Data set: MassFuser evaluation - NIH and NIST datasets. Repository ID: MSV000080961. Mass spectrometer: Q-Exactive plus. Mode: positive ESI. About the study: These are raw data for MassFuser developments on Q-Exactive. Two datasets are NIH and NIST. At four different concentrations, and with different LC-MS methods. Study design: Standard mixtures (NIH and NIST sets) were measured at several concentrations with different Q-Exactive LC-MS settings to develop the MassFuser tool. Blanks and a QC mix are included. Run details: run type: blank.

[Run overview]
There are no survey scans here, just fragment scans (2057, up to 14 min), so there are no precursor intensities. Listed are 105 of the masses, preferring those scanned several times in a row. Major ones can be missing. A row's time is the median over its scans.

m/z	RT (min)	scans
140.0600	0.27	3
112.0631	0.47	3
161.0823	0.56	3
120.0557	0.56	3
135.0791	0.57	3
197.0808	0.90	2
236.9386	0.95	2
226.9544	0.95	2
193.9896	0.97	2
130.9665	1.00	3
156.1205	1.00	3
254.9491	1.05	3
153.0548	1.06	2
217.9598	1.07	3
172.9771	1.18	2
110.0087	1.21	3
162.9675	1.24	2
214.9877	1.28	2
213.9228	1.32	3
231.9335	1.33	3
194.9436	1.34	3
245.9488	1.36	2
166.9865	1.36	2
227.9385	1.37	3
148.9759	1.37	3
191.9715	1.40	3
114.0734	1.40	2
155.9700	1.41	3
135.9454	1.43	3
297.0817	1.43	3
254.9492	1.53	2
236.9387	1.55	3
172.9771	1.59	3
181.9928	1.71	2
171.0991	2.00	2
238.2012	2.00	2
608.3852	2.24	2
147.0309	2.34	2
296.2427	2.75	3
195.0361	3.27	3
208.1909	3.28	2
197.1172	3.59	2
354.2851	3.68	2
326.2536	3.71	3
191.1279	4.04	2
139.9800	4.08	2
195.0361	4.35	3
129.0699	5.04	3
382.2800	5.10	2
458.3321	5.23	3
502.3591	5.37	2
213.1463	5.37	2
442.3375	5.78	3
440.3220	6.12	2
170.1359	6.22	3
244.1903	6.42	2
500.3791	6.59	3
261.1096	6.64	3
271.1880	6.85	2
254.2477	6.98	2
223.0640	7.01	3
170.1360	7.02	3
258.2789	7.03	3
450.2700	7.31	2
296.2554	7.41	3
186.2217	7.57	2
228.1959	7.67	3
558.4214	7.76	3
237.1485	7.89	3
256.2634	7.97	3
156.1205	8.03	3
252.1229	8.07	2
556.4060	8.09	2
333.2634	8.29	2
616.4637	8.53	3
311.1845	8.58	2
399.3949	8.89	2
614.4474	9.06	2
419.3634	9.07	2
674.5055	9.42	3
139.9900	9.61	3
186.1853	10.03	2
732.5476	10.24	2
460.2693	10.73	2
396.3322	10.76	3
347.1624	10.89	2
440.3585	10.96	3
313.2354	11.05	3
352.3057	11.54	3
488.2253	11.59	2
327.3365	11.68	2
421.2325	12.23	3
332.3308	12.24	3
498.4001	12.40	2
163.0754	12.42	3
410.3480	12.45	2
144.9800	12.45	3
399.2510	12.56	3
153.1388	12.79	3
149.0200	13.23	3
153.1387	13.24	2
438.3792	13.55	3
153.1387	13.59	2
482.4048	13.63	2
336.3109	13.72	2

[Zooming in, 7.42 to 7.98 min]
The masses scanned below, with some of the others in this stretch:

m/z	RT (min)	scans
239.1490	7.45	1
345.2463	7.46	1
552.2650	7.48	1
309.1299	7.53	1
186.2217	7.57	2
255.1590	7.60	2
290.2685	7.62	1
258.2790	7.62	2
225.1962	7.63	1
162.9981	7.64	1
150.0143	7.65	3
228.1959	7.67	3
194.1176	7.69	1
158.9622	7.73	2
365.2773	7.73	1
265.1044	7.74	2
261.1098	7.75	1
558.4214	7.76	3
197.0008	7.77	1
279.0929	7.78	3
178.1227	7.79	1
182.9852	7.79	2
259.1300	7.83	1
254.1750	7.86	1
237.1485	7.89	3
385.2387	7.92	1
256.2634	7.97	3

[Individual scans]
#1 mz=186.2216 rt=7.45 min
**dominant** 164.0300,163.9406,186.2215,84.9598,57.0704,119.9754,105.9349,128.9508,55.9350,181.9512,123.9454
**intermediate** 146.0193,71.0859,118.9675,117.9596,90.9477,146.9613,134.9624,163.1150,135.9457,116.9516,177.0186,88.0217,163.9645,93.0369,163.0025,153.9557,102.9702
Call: Composition C12H28N+; not identified further. Some main peaks are unassigned, so the spectrum may be mixed.

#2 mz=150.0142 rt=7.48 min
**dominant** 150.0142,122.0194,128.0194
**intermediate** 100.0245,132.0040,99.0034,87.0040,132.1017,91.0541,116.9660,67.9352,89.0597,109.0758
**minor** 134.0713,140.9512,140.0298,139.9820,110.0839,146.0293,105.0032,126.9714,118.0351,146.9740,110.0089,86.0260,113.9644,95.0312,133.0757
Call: Losses from the precursor: H2O to 132.0040, CO to 122.0194. No formula scored well. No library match.

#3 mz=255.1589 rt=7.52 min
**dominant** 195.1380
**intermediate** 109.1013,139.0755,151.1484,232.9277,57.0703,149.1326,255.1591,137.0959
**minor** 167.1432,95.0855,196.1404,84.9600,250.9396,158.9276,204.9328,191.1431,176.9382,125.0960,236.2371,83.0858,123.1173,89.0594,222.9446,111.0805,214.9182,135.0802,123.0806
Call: Ion C14H23O4+, likely [M+H]+ of C14H22O4; structure open. Estimated probability 0.90.
Assigned peaks: m/z 57.0703 C4H9+; m/z 95.0855 C7H11+; m/z 109.1013 C8H13+; m/z 137.0959 C9H13O+; m/z 139.0755 C8H11O2+; m/z 149.1326 C11H17+; m/z 151.1484 C11H19+; m/z 167.1432 C11H19O+; m/z 195.1380 C12H19O2+; m/z 255.1591 C14H23O4+ (precursor)

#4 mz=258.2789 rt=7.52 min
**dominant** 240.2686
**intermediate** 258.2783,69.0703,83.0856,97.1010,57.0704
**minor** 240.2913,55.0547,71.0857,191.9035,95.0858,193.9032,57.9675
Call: Ion C16H36NO+, likely [M+H]+ of C16H35NO; structure open. Estimated probability 0.97.
Possible structures for C16H35NO [M+H]+ (probability): 1-aminohexadecan-2-ol, CCCCCCCCCCCCCCC(O)CN: 0.22; CCCCCCCCCCCCC(O)CCCN (in silico): 0.03; none of these: 0.75
Assigned peaks: m/z 55.0547 C4H7+; m/z 57.0704 C4H9+; m/z 69.0703 C5H9+; m/z 71.0857 C5H11+; m/z 83.0856 C6H11+; m/z 97.1010 C7H13+; m/z 240.2686 C16H34N+; m/z 258.2783 C16H36NO+ (precursor)

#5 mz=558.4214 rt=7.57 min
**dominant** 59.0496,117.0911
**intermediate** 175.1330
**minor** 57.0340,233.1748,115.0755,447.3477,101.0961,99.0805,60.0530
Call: PPG (9), CC(O)COC(C)COC(C)COC(C)COC(C)COC(C)COC(C)COC(C)COC(C)CO; C27H56O10, [M+NH4]+. No standard was run. Estimated probability 0.97. Likely class: Organooxygen compounds.
Possible structures for C27H56O10 [M+NH4]+ (probability): PPG (9), CC(O)COC(C)COC(C)COC(C)COC(C)COC(C)COC(C)COC(C)COC(C)CO: 0.97; none of these: 0.03
Assigned peaks: m/z 57.0340 C3H5O+; m/z 59.0496 C3H7O+; m/z 117.0911 C6H13O2+; m/z 175.1330 C9H19O3+; m/z 233.1748 C12H25O4+

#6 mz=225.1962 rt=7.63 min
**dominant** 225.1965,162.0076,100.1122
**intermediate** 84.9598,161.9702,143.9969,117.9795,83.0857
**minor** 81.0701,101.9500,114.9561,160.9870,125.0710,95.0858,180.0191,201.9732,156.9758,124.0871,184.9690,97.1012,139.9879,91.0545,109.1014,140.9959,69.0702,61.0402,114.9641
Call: Composition C13H25N2O+; not identified further.

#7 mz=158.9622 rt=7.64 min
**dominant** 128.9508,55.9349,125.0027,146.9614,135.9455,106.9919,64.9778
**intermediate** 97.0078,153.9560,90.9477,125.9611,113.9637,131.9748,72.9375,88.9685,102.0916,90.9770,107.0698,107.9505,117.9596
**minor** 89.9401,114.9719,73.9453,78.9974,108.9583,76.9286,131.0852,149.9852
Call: Likely salt cluster ion. Estimated probability 0.80.

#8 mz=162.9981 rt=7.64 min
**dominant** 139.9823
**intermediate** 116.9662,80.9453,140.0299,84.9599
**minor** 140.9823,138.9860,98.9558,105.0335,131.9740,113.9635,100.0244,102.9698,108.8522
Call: Likely inorganic or metal-containing ion. Estimated probability 0.80.

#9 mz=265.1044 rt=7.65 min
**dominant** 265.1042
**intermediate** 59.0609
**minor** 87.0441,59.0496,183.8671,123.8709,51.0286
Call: No formula scored well. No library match.

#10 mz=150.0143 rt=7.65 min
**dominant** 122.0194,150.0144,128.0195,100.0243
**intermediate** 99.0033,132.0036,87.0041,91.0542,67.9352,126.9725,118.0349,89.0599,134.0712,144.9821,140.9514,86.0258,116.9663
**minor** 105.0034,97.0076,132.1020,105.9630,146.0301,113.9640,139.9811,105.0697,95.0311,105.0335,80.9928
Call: Losses from the precursor: H2O to 132.0036, CO to 122.0194. No formula scored well. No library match.

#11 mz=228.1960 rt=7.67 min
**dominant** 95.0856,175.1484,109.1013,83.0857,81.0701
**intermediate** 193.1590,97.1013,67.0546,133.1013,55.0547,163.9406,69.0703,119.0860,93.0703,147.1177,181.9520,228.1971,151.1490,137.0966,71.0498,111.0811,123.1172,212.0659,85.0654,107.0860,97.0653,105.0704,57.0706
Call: Composition C13H26NO2+; not identified further. Estimated probability 1.00. Likely class: Fatty Acyls.
Assigned peaks: m/z 55.0547 C4H7+; m/z 57.0706 C4H9+; m/z 67.0546 C5H7+; m/z 69.0703 C5H9+; m/z 71.0498 C4H7O+; m/z 81.0701 C6H9+; m/z 83.0857 C6H11+; m/z 85.0654 C5H9O+; m/z 93.0703 C7H9+; m/z 95.0856 C7H11+; m/z 97.0653 C6H9O+; m/z 97.1013 C7H13+; m/z 105.0704 C8H9+; m/z 107.0860 C8H11+; m/z 109.1013 C8H13+; m/z 111.0811 C7H11O+; m/z 119.0860 C9H11+; m/z 123.1172 C9H15+; m/z 133.1013 C10H13+; m/z 147.1177 C11H15+; m/z 151.1490 C11H19+; m/z 175.1484 C13H19+; m/z 193.1590 C13H21O+; m/z 228.1971 C13H26NO2+ (precursor)

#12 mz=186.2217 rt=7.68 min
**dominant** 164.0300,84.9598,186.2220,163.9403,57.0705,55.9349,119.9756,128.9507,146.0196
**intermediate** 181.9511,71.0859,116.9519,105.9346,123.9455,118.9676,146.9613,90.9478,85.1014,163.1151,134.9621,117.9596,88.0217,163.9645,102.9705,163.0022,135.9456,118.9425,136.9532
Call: Composition C12H28N+; not identified further. Some main peaks are unassigned, so the spectrum may be mixed.

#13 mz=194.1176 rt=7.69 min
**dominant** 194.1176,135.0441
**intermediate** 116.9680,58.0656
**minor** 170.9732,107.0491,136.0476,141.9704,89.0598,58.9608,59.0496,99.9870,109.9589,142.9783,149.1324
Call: [M]+ of C11H16NO2; a weak lead is (4-carboxyphenyl)methyl-trimethylazanium, C[N+](C)(C)Cc1ccc(C(=O)O)cc1 or something close to it. Estimated probability 0.52.
Possible structures for C11H16NO2 [M]+ (probability): (4-carboxyphenyl)methyl-trimethylazanium, C[N+](C)(C)Cc1ccc(C(=O)O)cc1: 0.34; (3-carboxyphenyl)methyl-trimethylazanium, C[N+](C)(C)Cc1cccc(C(=O)O)c1: 0.06; none of these: 0.60
Assigned peaks: m/z 58.0656 C3H8N+; m/z 135.0441 C8H7O2+; m/z 194.1176 C11H16NO2+ (precursor)

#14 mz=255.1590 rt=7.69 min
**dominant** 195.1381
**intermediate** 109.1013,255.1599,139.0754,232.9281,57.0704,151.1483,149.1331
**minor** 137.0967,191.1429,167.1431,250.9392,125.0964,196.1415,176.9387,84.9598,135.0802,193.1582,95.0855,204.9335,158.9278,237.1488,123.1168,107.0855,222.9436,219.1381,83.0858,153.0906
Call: Ion C14H23O4+, likely [M+H]+ of C14H22O4; structure open. Estimated probability 0.89.
Assigned peaks: m/z 57.0704 C4H9+; m/z 95.0855 C7H11+; m/z 109.1013 C8H13+; m/z 125.0964 C8H13O+; m/z 135.0802 C9H11O+; m/z 137.0967 C9H13O+; m/z 139.0754 C8H11O2+; m/z 149.1331 C11H17+; m/z 151.1483 C11H19+; m/z 167.1431 C11H19O+; m/z 191.1429 C13H19O+; m/z 193.1582 C13H21O+; m/z 195.1381 C12H19O2+; m/z 255.1599 C14H23O4+ (precursor)

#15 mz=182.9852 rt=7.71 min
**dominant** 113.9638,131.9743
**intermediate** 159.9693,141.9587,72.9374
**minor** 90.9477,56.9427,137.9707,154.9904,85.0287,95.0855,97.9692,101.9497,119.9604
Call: Likely inorganic or metal-containing ion. Estimated probability 0.80.

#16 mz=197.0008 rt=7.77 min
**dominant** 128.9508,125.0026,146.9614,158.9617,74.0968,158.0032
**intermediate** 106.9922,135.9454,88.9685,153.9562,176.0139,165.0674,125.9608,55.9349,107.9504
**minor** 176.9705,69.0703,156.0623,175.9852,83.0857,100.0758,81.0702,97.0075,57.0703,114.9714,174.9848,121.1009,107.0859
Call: Likely inorganic or metal-containing ion. Estimated probability 0.80.

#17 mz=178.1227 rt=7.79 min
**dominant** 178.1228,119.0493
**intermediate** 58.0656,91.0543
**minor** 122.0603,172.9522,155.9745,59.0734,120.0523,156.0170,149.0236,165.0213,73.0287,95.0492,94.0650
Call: Composition C11H16NO+; not identified further. Estimated probability 1.00. Likely class: Benzene and substituted derivatives.
Possible structures for C11H16NO [M]+ (probability): (3-formylphenyl)methyl-trimethylazanium, C[N+](C)(C)Cc1cccc(C=O)c1: 0.34; (2-formylphenyl)methyl-trimethylazanium, C[N+](C)(C)Cc1ccccc1C=O: 0.27; trimethyl(phenacyl)azanium, C[N+](C)(C)CC(=O)c1ccccc1: 0.16; (4-formylphenyl)methyl-trimethylazanium, C[N+](C)(C)Cc1ccc(C=O)cc1: 0.04; none of these: 0.19
Assigned peaks: m/z 58.0656 C3H8N+; m/z 91.0543 C7H7+; m/z 119.0493 C8H7O+; m/z 122.0603 C7H8NO+; m/z 178.1228 C11H16NO+ (precursor)

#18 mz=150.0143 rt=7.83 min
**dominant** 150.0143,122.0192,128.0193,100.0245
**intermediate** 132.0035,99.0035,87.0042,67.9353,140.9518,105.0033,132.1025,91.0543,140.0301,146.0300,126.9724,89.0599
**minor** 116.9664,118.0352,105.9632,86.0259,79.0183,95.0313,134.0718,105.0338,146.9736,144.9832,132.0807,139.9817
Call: Losses from the precursor: H2O to 132.0035, CO to 122.0192. No formula scored well. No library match.

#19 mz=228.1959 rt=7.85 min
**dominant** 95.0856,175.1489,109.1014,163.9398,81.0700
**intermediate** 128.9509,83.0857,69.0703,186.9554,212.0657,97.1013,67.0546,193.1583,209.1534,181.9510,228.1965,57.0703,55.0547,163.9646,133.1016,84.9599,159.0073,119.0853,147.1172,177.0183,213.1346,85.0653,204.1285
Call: Composition C13H26NO2+; not identified further. Estimated probability 1.00.
Assigned peaks: m/z 55.0547 C4H7+; m/z 57.0703 C4H9+; m/z 67.0546 C5H7+; m/z 69.0703 C5H9+; m/z 81.0700 C6H9+; m/z 83.0857 C6H11+; m/z 85.0653 C5H9O+; m/z 95.0856 C7H11+; m/z 97.1013 C7H13+; m/z 109.1014 C8H13+; m/z 119.0853 C9H11+; m/z 133.1016 C10H13+; m/z 147.1172 C11H15+; m/z 175.1489 C13H19+; m/z 193.1583 C13H21O+; m/z 228.1965 C13H26NO2+ (precursor)

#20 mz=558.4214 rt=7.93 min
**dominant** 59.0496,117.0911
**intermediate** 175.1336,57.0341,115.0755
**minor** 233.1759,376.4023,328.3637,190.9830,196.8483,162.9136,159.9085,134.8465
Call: PPG (9), CC(O)COC(C)COC(C)COC(C)COC(C)COC(C)COC(C)COC(C)COC(C)CO; C27H56O10, [M+NH4]+. No standard was run. Estimated probability 0.97. Likely class: Organooxygen compounds.
Possible structures for C27H56O10 [M+NH4]+ (probability): PPG (9), CC(O)COC(C)COC(C)COC(C)COC(C)COC(C)COC(C)COC(C)COC(C)CO: 0.97; none of these: 0.03
Assigned peaks: m/z 57.0341 C3H5O+; m/z 59.0496 C3H7O+; m/z 115.0755 C6H11O2+; m/z 117.0911 C6H13O2+; m/z 175.1336 C9H19O3+

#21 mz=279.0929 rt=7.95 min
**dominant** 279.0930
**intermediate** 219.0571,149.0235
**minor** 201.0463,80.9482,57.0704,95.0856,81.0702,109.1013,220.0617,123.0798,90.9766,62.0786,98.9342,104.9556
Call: Tentative composition C18H16OP+.

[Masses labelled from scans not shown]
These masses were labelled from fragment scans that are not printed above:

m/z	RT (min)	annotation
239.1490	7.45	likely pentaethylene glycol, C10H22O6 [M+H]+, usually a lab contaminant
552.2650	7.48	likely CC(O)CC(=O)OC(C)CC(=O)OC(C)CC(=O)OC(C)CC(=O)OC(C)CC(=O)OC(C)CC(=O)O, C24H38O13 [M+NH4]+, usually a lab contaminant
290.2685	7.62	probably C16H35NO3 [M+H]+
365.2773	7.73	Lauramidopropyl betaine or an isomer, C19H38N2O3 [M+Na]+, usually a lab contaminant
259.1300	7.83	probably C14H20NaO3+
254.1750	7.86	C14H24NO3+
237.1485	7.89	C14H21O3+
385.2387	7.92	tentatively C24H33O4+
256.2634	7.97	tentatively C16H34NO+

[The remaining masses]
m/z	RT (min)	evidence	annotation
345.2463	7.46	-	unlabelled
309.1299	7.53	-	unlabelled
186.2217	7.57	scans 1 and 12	probably C12H28N+ (the spectrum may be mixed)
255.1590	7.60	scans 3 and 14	probably C14H22O4 [M+H]+
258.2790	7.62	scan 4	probably C16H35NO [M+H]+
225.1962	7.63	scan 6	probably C13H25N2O+
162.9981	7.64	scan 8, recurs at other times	probably an inorganic or metal-containing ion (perhaps background, or a peak's tail)
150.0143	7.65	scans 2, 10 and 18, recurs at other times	unlabelled (perhaps background, or a peak's tail)
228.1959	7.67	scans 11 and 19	C13H26NO2+
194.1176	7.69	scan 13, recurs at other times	tentatively (4-carboxyphenyl)methyl-trimethylazanium or an isomer, C11H16NO2 [M]+, usually a lab contaminant (perhaps background, or a peak's tail)
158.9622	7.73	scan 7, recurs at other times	probably a salt cluster ion (perhaps background, or a peak's tail)
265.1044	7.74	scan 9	unlabelled
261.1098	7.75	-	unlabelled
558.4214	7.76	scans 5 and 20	PPG (9), C27H56O10 [M+NH4]+, usually a lab contaminant
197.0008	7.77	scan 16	probably an inorganic or metal-containing ion
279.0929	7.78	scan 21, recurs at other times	tentatively C18H16OP+ (perhaps background, or a peak's tail)
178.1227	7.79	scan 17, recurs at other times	C11H16NO+ (perhaps background, or a peak's tail)
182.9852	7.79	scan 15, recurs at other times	probably an inorganic or metal-containing ion (perhaps background, or a peak's tail)